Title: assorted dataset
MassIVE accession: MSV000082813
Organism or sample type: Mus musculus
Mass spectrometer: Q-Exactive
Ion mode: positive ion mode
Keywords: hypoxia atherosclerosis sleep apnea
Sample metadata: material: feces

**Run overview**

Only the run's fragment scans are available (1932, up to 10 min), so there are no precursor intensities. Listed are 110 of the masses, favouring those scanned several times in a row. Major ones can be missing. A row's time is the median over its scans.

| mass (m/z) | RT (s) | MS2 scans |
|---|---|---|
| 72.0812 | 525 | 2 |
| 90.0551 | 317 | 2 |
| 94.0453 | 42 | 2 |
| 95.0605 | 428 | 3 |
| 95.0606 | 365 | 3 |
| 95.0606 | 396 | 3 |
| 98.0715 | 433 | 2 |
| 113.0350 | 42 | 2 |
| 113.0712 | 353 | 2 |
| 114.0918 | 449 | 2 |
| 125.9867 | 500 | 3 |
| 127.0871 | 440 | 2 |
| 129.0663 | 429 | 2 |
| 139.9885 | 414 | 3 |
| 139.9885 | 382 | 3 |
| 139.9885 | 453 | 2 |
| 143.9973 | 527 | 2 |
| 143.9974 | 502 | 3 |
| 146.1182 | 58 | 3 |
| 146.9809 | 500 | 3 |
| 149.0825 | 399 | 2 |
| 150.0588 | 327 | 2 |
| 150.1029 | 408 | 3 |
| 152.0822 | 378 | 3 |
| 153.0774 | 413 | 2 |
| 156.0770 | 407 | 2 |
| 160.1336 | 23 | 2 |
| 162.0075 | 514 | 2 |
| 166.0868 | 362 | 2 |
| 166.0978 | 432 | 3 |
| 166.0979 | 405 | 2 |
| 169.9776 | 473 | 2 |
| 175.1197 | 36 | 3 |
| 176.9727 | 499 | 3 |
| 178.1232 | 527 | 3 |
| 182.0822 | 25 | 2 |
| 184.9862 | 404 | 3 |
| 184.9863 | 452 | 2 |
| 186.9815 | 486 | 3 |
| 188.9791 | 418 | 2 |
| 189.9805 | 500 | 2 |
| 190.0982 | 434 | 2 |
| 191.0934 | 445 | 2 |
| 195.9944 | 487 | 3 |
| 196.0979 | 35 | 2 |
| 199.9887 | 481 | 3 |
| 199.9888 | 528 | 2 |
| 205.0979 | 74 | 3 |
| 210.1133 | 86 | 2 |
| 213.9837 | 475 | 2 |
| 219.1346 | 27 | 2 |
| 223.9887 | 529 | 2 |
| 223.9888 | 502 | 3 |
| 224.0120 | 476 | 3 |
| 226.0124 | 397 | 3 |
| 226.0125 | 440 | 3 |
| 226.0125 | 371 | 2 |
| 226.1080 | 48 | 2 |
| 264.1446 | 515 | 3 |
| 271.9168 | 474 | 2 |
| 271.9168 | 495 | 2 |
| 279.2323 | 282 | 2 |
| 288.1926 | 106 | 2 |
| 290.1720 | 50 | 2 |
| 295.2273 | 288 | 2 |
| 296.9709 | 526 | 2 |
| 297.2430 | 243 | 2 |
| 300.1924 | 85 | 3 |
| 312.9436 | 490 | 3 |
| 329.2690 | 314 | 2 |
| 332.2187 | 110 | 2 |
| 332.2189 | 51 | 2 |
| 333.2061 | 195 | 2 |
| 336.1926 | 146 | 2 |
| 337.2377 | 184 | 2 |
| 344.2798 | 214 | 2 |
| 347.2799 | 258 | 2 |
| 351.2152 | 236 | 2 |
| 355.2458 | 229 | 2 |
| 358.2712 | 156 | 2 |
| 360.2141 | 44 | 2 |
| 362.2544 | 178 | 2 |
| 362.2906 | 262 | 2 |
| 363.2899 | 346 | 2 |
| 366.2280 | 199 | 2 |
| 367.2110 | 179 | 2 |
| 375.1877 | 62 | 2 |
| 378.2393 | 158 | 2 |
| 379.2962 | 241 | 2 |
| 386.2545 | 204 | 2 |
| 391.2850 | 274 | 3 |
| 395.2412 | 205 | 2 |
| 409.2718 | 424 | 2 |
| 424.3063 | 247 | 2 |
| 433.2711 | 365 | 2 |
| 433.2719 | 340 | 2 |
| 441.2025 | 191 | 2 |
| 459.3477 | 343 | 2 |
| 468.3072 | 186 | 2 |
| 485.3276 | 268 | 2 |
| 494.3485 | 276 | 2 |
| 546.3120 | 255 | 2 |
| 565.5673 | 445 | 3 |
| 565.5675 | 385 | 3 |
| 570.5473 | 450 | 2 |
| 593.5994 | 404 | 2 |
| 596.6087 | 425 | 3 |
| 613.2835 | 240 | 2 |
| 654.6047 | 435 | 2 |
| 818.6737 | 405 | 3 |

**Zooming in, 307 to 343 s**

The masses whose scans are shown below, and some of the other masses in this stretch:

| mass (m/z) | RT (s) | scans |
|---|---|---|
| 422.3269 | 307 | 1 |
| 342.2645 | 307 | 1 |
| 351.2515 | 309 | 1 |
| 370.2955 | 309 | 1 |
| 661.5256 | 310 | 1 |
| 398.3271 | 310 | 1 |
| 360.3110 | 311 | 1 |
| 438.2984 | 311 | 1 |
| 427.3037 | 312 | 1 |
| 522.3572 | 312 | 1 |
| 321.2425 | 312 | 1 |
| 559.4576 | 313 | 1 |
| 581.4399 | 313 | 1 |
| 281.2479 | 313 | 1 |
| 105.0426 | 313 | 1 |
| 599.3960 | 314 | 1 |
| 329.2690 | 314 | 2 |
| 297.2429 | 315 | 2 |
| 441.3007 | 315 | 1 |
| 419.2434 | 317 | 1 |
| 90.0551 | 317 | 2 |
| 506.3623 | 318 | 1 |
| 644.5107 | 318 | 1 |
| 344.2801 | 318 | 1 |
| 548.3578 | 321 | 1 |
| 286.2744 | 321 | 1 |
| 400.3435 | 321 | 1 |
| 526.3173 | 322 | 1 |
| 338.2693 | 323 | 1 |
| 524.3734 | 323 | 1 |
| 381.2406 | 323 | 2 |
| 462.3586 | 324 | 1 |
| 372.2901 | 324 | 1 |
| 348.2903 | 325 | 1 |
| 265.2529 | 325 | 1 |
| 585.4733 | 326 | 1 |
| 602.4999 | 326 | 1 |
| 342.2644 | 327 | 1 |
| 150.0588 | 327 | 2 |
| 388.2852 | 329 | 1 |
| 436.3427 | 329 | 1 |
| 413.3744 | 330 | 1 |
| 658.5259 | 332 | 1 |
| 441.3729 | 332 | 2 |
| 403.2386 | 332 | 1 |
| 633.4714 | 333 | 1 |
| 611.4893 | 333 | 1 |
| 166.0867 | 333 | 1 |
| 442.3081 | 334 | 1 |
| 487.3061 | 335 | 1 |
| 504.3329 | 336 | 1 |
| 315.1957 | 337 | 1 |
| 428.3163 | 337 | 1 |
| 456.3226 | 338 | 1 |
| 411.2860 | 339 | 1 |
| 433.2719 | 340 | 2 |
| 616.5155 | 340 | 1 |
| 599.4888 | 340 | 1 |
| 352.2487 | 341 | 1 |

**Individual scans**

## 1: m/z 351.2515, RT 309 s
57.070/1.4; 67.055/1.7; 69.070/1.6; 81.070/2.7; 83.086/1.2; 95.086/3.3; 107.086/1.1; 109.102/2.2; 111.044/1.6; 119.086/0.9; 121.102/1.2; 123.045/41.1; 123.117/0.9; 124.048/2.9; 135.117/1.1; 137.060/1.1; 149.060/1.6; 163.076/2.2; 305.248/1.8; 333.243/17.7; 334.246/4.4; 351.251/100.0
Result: Ion C19H36NaO4+, likely [M+Na]+ of C19H36O4; structure open. This ion alone may not settle the call. Estimated probability 0.88.
Peak formulas, by exact mass: 351.251 C19H36NaO4+ (precursor); 123.045 C7H7O2+; 109.102 C8H13+; 95.086 C7H11+; 81.070 C6H9+; 67.055 C5H7+

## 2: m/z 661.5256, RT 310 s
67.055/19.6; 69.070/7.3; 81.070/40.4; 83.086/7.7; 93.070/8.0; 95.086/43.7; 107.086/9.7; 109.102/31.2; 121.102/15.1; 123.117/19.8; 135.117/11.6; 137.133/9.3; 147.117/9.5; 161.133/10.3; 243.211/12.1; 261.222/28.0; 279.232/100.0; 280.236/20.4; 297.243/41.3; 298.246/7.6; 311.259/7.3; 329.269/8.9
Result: Ranked ion formulas (unconfirmed): C37H73O9+ 0.87. The first would be C37H72O9 as [M+H]+. If C37H73O9+: fragments: 329.269 C19H37O4+, 311.259 C19H35O3+, 297.243 C18H33O3+, 279.232 C18H31O2+, 261.222 C18H29O+, 243.211 C18H27+, 161.133 C12H17+, 147.117 C11H15+, 137.133 C10H17+, 135.117 C10H15+, 123.117 C9H15+, 109.102 C8H13+, 107.086 C8H11+, 95.086 C7H11+, 93.070 C7H9+, 83.086 C6H11+, 81.070 C6H9+, 69.070 C5H9+, 67.055 C5H7+. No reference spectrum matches.

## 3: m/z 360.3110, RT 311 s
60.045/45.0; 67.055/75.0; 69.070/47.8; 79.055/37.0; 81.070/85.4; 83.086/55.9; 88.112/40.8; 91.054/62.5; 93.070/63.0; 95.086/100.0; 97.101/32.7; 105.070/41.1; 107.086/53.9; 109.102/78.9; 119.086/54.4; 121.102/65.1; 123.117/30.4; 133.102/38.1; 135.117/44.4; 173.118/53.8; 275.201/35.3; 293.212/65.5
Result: Tentative composition C20H42NO4+. Estimated probability 0.82.
Peak formulas, by exact mass: 173.118 C9H17O3+; 135.117 C10H15+; 133.102 C10H13+; 123.117 C9H15+; 119.086 C9H11+; 109.102 C8H13+; 107.086 C8H11+; 105.070 C8H9+; 97.101 C7H13+; 95.086 C7H11+; 93.070 C7H9+; 91.054 C7H7+; 83.086 C6H11+; 81.070 C6H9+; 79.055 C6H7+; 69.070 C5H9+; 67.055 C5H7+

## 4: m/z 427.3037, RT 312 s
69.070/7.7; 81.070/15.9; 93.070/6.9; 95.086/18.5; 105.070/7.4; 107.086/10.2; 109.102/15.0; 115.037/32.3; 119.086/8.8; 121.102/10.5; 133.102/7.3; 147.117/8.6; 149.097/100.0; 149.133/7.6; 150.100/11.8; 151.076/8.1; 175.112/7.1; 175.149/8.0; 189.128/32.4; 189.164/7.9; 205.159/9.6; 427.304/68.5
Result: Tentative composition C22H44NaO6+. Estimated probability 0.50.
Peak formulas, by exact mass: 427.304 C22H44NaO6+ (precursor); 205.159 C14H21O+; 189.164 C14H21+; 189.128 C13H17O+; 175.149 C13H19+; 175.112 C12H15O+; 151.076 C9H11O2+; 149.133 C11H17+; 149.097 C10H13O+; 147.117 C11H15+; 133.102 C10H13+; 119.086 C9H11+; 115.037 C3H8NaO3+; 109.102 C8H13+; 107.086 C8H11+; 105.070 C8H9+; 95.086 C7H11+; 93.070 C7H9+; 81.070 C6H9+; 69.070 C5H9+

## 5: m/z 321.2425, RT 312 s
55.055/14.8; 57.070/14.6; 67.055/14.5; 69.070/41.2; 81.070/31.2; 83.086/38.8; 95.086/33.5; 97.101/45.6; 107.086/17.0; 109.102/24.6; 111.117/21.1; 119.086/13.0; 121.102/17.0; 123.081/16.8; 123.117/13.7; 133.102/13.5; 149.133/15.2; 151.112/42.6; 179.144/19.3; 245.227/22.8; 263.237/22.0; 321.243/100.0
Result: Level 3: related to the [M+H-2H2O]+ ion of bempedoic acid, CC(C)(CCCCCC(O)CCCCCC(C)(C)C(=O)O)C(=O)O, with +C (+12.0000 Da). That gives C20H33O3+. The formula is firmer than the structure.
Peak formulas, by exact mass: 321.243 C20H33O3+ (precursor); 263.237 C18H31O+; 245.227 C18H29+; 151.112 C10H15O+; 149.133 C11H17+; 133.102 C10H13+; 123.117 C9H15+; 119.086 C9H11+; 111.117 C8H15+; 109.102 C8H13+; 107.086 C8H11+; 97.101 C7H13+; 95.086 C7H11+; 83.086 C6H11+; 81.070 C6H9+; 69.070 C5H9+; 67.055 C5H7+; 57.070 C4H9+; 55.055 C4H7+

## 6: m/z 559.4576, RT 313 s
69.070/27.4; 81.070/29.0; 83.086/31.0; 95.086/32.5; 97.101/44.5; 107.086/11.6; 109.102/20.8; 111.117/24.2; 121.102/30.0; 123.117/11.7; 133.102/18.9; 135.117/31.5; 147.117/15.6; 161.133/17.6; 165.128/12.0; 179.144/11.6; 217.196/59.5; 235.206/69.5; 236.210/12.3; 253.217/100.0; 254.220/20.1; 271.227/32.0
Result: Composition C32H63O7+; not identified further. This scan alone may not settle the call. Estimated probability 0.93.
Peak formulas, by exact mass: 271.227 C16H31O3+; 253.217 C16H29O2+; 235.206 C16H27O+; 217.196 C16H25+; 179.144 C12H19O+; 165.128 C11H17O+; 161.133 C12H17+; 147.117 C11H15+; 135.117 C10H15+; 133.102 C10H13+; 123.117 C9H15+; 111.117 C8H15+; 109.102 C8H13+; 107.086 C8H11+; 97.101 C7H13+; 95.086 C7H11+; 83.086 C6H11+; 81.070 C6H9+; 69.070 C5H9+

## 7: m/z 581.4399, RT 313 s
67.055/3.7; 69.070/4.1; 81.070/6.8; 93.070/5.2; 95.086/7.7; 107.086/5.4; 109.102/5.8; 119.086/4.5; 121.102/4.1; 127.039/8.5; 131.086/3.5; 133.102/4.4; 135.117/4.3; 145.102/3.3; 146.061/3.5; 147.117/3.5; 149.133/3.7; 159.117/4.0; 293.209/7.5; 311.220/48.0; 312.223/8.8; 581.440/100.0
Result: Ion C32H62NaO7+, likely [M+Na]+ of C32H62O7; structure open. Estimated probability 0.96.
Peak formulas, by exact mass: 581.440 C32H62NaO7+ (precursor); 311.220 C16H32NaO4+; 293.209 C16H30NaO3+; 159.117 C12H15+; 149.133 C11H17+; 147.117 C11H15+; 145.102 C11H13+; 135.117 C10H15+; 133.102 C10H13+; 131.086 C10H11+; 127.039 C6H7O3+; 119.086 C9H11+; 109.102 C8H13+; 107.086 C8H11+; 95.086 C7H11+; 93.070 C7H9+; 81.070 C6H9+; 69.070 C5H9+; 67.055 C5H7+

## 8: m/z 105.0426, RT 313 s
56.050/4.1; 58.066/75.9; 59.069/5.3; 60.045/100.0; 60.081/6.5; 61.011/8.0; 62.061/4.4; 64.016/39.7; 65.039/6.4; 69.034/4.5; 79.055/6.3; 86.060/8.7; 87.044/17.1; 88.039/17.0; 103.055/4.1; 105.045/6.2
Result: Composition C4H6N2Na+; not identified further. This ion alone may not settle the call. Much of the strong signal is not assigned to this ion.

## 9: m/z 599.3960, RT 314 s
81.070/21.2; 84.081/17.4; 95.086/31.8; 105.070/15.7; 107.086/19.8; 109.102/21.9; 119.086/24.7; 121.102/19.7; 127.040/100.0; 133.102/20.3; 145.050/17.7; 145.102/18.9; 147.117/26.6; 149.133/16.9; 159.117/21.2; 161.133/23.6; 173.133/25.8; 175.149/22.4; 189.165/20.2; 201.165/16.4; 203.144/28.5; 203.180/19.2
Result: Small ions: 173.133 C13H17+, 161.133 C12H17+, 159.117 C12H15+, 149.133 C11H17+, 147.117 C11H15+, 145.102 C11H13+, 145.050 C6H9O4+, 133.102 C10H13+, 127.040 C6H7O3+, 119.086 C9H11+, 109.102 C8H13+, 107.086 C8H11+, 105.070 C8H9+, 95.086 C7H11+, 84.081 C5H10N+, 81.070 C6H9+. Often a marker: 84.081 (lysine or pipecolate immonium); isomers are possible. No formula scored well. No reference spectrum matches.

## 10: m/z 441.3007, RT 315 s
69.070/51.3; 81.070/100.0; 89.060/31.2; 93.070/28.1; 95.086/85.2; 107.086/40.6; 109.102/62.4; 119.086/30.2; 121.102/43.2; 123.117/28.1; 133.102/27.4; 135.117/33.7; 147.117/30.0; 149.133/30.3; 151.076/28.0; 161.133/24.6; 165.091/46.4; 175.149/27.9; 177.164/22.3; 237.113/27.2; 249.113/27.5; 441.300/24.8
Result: Composition C28H41O4+; not identified further. Estimated probability 0.94.
Peak formulas, by exact mass: 441.300 C28H41O4+ (precursor); 249.113 C14H17O4+; 237.113 C13H17O4+; 177.164 C13H21+; 175.149 C13H19+; 165.091 C10H13O2+; 161.133 C12H17+; 151.076 C9H11O2+; 149.133 C11H17+; 147.117 C11H15+; 135.117 C10H15+; 133.102 C10H13+; 123.117 C9H15+; 119.086 C9H11+; 109.102 C8H13+; 107.086 C8H11+; 95.086 C7H11+; 93.070 C7H9+; 81.070 C6H9+; 69.070 C5H9+

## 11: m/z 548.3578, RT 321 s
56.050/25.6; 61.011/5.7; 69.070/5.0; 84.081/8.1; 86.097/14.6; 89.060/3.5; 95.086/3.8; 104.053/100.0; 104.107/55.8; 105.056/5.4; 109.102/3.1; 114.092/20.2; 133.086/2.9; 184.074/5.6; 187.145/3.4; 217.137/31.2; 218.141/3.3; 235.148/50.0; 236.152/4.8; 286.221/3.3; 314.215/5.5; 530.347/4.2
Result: Small ions: 114.092 C6H12NO+, 104.107 C5H14NO+, 86.097 C5H12N+, 84.081 C5H10N+, 69.070 C5H9+, 56.050 C3H6N+. Often a marker: 104.107 (choline); isomers are possible. No formula scored well. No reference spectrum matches.

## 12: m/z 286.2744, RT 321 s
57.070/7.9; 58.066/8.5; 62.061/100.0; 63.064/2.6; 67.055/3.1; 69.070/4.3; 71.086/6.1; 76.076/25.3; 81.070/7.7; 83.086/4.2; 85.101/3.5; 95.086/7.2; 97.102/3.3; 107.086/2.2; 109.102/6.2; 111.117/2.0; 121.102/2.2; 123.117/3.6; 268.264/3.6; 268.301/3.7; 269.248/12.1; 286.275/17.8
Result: Level 3: NAE 15:0 | C17H35NO2 | [M+H]+.
Peak formulas, by exact mass: 286.275 C17H36NO2+ (precursor); 269.248 C17H33O2+; 109.102 C8H13+; 95.086 C7H11+; 83.086 C6H11+; 81.070 C6H9+; 76.076 C3H10NO+; 71.086 C5H11+; 69.070 C5H9+; 62.061 C2H8NO+; 58.066 C3H8N+; 57.070 C4H9+

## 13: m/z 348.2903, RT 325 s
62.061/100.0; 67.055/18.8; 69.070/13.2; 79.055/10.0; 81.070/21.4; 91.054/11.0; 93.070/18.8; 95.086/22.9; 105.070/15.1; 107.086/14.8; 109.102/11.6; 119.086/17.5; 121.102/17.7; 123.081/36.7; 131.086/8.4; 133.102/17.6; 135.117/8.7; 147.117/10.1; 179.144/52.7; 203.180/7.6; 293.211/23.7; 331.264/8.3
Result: Fragments are those of a N-acylethanolamine. Mass fits NAE 20:4, C22H37NO2, as [M+H]+. Double-bond position and branching are not determined.
Peak formulas, by exact mass: 331.264 C22H35O2+; 203.180 C15H23+; 179.144 C12H19O+; 147.117 C11H15+; 135.117 C10H15+; 133.102 C10H13+; 131.086 C10H11+; 123.081 C8H11O+; 119.086 C9H11+; 109.102 C8H13+; 107.086 C8H11+; 105.070 C8H9+; 95.086 C7H11+; 93.070 C7H9+; 91.054 C7H7+; 81.070 C6H9+; 79.055 C6H7+; 69.070 C5H9+; 67.055 C5H7+; 62.061 C2H8NO+

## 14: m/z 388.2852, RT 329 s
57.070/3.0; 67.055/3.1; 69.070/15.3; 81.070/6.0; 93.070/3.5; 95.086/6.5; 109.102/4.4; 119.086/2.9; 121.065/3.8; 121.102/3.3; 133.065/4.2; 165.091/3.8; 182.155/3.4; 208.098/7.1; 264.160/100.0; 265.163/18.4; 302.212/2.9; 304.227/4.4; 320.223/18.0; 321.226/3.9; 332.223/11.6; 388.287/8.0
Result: Ion C24H38NO3+, likely [M+H]+ of C24H37NO3; structure open. Estimated probability 0.97. Class: Prenol lipids.
Peak formulas, by exact mass: 388.287 C24H38NO3+ (precursor); 332.223 C20H30NO3+; 320.223 C19H30NO3+; 304.227 C19H30NO2+; 264.160 C15H22NO3+; 208.098 C11H14NO3+; 133.065 C9H9O+; 109.102 C8H13+; 95.086 C7H11+; 81.070 C6H9+; 69.070 C5H9+

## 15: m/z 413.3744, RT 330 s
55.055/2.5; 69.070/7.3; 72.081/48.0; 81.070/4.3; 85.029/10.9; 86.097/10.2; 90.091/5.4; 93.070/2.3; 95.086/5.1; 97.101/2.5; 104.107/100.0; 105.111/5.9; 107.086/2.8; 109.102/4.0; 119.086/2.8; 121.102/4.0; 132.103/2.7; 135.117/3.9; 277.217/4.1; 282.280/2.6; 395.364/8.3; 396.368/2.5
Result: C24H49N2O3+ fits the precursor's mass; [M+H]+ of C24H48N2O3. Structure not assigned.
Peak formulas, by exact mass: 395.364 C24H47N2O2+; 104.107 C5H14NO+; 95.086 C7H11+; 90.091 C4H12NO+; 86.097 C5H12N+; 85.029 C4H5O2+; 81.070 C6H9+; 72.081 C4H10N+; 69.070 C5H9+

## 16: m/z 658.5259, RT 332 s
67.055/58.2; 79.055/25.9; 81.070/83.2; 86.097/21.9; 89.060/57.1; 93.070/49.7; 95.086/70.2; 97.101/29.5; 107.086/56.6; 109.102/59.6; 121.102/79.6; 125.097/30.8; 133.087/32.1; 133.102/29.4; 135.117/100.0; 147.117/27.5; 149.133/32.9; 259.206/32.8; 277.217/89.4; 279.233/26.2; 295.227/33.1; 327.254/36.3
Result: Composition C37H72NO8+; not identified further. Estimated probability 0.94.
Peak formulas, by exact mass: 327.254 C19H35O4+; 295.227 C18H31O3+; 279.233 C18H31O2+; 277.217 C18H29O2+; 259.206 C18H27O+; 149.133 C11H17+; 147.117 C11H15+; 135.117 C10H15+; 133.102 C10H13+; 125.097 C8H13O+; 109.102 C8H13+; 107.086 C8H11+; 97.101 C7H13+; 95.086 C7H11+; 93.070 C7H9+; 81.070 C6H9+; 79.055 C6H7+; 67.055 C5H7+

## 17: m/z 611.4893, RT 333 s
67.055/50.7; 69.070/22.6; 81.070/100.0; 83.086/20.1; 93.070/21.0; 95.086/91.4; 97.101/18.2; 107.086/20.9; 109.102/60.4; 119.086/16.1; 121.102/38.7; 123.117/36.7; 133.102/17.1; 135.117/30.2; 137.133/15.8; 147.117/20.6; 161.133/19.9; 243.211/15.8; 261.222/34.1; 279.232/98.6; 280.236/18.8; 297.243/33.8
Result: Tentative composition C36H67O7+. Estimated probability 0.77.
Peak formulas, by exact mass: 297.243 C18H33O3+; 279.232 C18H31O2+; 261.222 C18H29O+; 243.211 C18H27+; 161.133 C12H17+; 147.117 C11H15+; 137.133 C10H17+; 135.117 C10H15+; 133.102 C10H13+; 123.117 C9H15+; 119.086 C9H11+; 109.102 C8H13+; 107.086 C8H11+; 97.101 C7H13+; 95.086 C7H11+; 93.070 C7H9+; 83.086 C6H11+; 81.070 C6H9+; 69.070 C5H9+; 67.055 C5H7+
Structure candidates for C36H68O8 [M+H-H2O]+, most likely first: CCCCCC=CCC(O)C(O)CCCCCCCC(=O)OC(CCCCCCCC(=O)O)C(O)CCCCCCCCO (in silico): 0.07; CCCCCC=CCC(O)C(O)CCCCCCCC(=O)OC(CCCCCCCC(=O)O)C(O)CC(O)CCCCCC (in silico): 0.06; other: 0.87

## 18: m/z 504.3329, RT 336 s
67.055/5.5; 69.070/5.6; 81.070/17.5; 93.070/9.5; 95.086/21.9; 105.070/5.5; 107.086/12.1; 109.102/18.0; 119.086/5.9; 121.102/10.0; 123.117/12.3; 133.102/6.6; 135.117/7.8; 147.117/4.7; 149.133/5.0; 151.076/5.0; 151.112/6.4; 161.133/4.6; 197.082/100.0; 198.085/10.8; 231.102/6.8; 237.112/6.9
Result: Composition C29H46NO6+; not identified further. Estimated probability 0.92.
Peak formulas, by exact mass: 237.112 C13H17O4+; 231.102 C14H15O3+; 197.082 C10H13O4+; 161.133 C12H17+; 151.112 C10H15O+; 151.076 C9H11O2+; 149.133 C11H17+; 147.117 C11H15+; 135.117 C10H15+; 133.102 C10H13+; 123.117 C9H15+; 119.086 C9H11+; 109.102 C8H13+; 107.086 C8H11+; 105.070 C8H9+; 95.086 C7H11+; 93.070 C7H9+; 81.070 C6H9+; 69.070 C5H9+; 67.055 C5H7+

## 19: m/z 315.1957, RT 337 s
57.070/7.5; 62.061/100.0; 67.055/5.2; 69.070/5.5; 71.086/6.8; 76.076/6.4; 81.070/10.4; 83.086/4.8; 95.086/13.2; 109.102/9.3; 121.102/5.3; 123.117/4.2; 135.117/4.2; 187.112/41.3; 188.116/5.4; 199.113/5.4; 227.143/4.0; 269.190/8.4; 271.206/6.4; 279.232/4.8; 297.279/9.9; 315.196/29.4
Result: Tentative composition C20H27O3+.

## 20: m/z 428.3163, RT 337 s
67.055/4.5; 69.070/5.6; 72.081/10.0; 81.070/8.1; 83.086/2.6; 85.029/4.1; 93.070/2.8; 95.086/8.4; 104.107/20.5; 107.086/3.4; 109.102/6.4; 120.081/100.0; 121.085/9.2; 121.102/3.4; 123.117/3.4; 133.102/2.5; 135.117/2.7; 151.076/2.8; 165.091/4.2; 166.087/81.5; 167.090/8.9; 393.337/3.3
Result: Ion C27H42NO3+, likely [M+H]+ of C27H41NO3; structure open. Estimated probability 0.93. Class: Carboxylic acids and derivatives.
Peak formulas, by exact mass: 166.087 C9H12NO2+; 165.091 C10H13O2+; 120.081 C8H10N+; 109.102 C8H13+; 104.107 C5H14NO+; 95.086 C7H11+; 85.029 C4H5O2+; 81.070 C6H9+; 72.081 C4H10N+; 69.070 C5H9+; 67.055 C5H7+

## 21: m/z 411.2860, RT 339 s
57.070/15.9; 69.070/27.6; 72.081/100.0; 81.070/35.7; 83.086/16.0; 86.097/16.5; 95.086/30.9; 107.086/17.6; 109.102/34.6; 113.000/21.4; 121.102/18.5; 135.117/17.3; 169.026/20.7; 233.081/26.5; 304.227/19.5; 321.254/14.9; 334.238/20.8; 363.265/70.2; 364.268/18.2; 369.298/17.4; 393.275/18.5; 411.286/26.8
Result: Tentative composition C22H39N2O5+. Estimated probability 0.69.
Peak formulas, by exact mass: 411.286 C22H39N2O5+ (precursor); 393.275 C22H37N2O4+; 363.265 C21H35N2O3+; 334.238 C20H32NO3+; 321.254 C19H33N2O2+; 304.227 C19H30NO2+; 135.117 C10H15+; 109.102 C8H13+; 107.086 C8H11+; 95.086 C7H11+; 86.097 C5H12N+; 83.086 C6H11+; 81.070 C6H9+; 72.081 C4H10N+; 69.070 C5H9+; 57.070 C4H9+

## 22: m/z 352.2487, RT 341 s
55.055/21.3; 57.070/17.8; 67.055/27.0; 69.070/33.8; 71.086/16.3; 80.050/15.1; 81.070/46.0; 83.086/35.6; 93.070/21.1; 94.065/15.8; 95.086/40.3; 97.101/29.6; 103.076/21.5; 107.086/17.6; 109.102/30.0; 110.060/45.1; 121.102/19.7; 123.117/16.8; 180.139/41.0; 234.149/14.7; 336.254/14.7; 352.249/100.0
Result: Composition C20H34NO4+; not identified further. Estimated probability 0.99.
Peak formulas, by exact mass: 352.249 C20H34NO4+ (precursor); 234.149 C14H20NO2+; 180.139 C11H18NO+; 123.117 C9H15+; 110.060 C6H8NO+; 109.102 C8H13+; 107.086 C8H11+; 103.076 C5H11O2+; 97.101 C7H13+; 95.086 C7H11+; 94.065 C6H8N+; 93.070 C7H9+; 83.086 C6H11+; 81.070 C6H9+; 80.050 C5H6N+; 71.086 C5H11+; 69.070 C5H9+; 67.055 C5H7+; 57.070 C4H9+; 55.055 C4H7+

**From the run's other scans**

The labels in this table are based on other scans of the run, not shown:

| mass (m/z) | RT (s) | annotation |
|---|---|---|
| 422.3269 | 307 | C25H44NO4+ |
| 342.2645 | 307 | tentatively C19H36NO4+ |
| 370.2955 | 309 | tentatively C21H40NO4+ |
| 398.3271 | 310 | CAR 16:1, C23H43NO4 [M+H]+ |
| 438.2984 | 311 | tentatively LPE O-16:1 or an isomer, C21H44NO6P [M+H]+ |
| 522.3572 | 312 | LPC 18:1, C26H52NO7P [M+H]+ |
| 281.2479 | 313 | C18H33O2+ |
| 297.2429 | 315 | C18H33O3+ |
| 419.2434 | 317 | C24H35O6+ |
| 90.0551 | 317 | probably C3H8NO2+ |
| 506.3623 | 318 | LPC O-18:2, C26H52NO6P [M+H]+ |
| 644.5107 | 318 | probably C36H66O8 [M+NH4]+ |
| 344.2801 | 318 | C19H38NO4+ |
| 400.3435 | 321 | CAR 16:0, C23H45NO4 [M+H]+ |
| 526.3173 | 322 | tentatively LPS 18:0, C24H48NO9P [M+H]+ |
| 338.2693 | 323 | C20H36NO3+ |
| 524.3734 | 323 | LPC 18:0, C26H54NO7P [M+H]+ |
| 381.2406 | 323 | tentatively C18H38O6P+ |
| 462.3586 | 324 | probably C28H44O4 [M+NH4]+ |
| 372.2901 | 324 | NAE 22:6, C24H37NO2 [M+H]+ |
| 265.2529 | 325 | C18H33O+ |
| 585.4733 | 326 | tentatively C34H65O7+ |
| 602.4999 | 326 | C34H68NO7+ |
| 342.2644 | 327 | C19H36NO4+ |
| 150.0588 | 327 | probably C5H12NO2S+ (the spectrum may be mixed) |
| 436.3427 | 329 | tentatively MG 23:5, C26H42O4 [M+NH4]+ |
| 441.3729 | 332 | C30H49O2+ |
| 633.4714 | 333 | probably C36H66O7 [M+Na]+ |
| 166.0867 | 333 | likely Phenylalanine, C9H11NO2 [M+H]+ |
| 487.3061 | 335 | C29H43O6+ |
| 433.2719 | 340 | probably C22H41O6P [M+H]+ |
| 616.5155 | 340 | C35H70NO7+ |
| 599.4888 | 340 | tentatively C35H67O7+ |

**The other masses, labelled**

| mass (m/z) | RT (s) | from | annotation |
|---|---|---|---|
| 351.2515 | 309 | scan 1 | probably C19H36O4 [M+Na]+ |
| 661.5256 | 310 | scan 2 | unlabelled |
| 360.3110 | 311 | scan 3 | tentatively C20H42NO4+ |
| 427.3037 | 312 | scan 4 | tentatively C22H44NaO6+ |
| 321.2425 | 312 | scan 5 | C20H33O3+ |
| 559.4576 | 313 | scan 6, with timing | probably [M+H]+ of the molecule that gives 581.4399 (C32H62O7) |
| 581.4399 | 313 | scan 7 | probably C32H62O7 [M+Na]+ |
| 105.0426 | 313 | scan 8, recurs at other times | probably C4H6N2Na+ (the spectrum may be mixed) (perhaps background, or a peak's tail) |
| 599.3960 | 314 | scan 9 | unlabelled |
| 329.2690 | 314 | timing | probably [M+H]+ of the molecule that gives 351.2515 (C19H36O4) |
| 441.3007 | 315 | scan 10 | C28H41O4+ |
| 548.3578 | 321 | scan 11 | unlabelled |
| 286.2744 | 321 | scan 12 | NAE 15:0, C17H35NO2 [M+H]+ |
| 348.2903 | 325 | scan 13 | NAE 20:4, C22H37NO2 [M+H]+ |
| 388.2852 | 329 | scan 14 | probably C24H37NO3 [M+H]+ |
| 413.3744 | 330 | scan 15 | probably C24H48N2O3 [M+H]+ |
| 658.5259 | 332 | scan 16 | C37H72NO8+ |
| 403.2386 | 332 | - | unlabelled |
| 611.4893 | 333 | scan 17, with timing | probably [M+H]+ of the molecule that gives 633.4714 (C36H66O7) |
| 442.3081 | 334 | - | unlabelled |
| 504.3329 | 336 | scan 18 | C29H46NO6+ |
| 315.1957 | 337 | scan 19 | tentatively C20H27O3+ |
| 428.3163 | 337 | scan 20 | probably C27H41NO3 [M+H]+ |
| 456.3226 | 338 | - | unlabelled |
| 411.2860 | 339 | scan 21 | tentatively C22H39N2O5+ |
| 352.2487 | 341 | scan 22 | C20H34NO4+ |

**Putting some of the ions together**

- At 309 s, 2 masses probably come from one molecule, C19H36O4: 351.2515 [M+Na]+ and 329.2690 [M+H]+.
- At 313 s, 2 masses probably come from one molecule, C32H62O7: 581.4399 [M+Na]+ and 559.4576 [M+H]+.
- At 333 s, 2 masses probably come from one molecule, C36H66O7: 633.4714 [M+Na]+ and 611.4893 [M+H]+.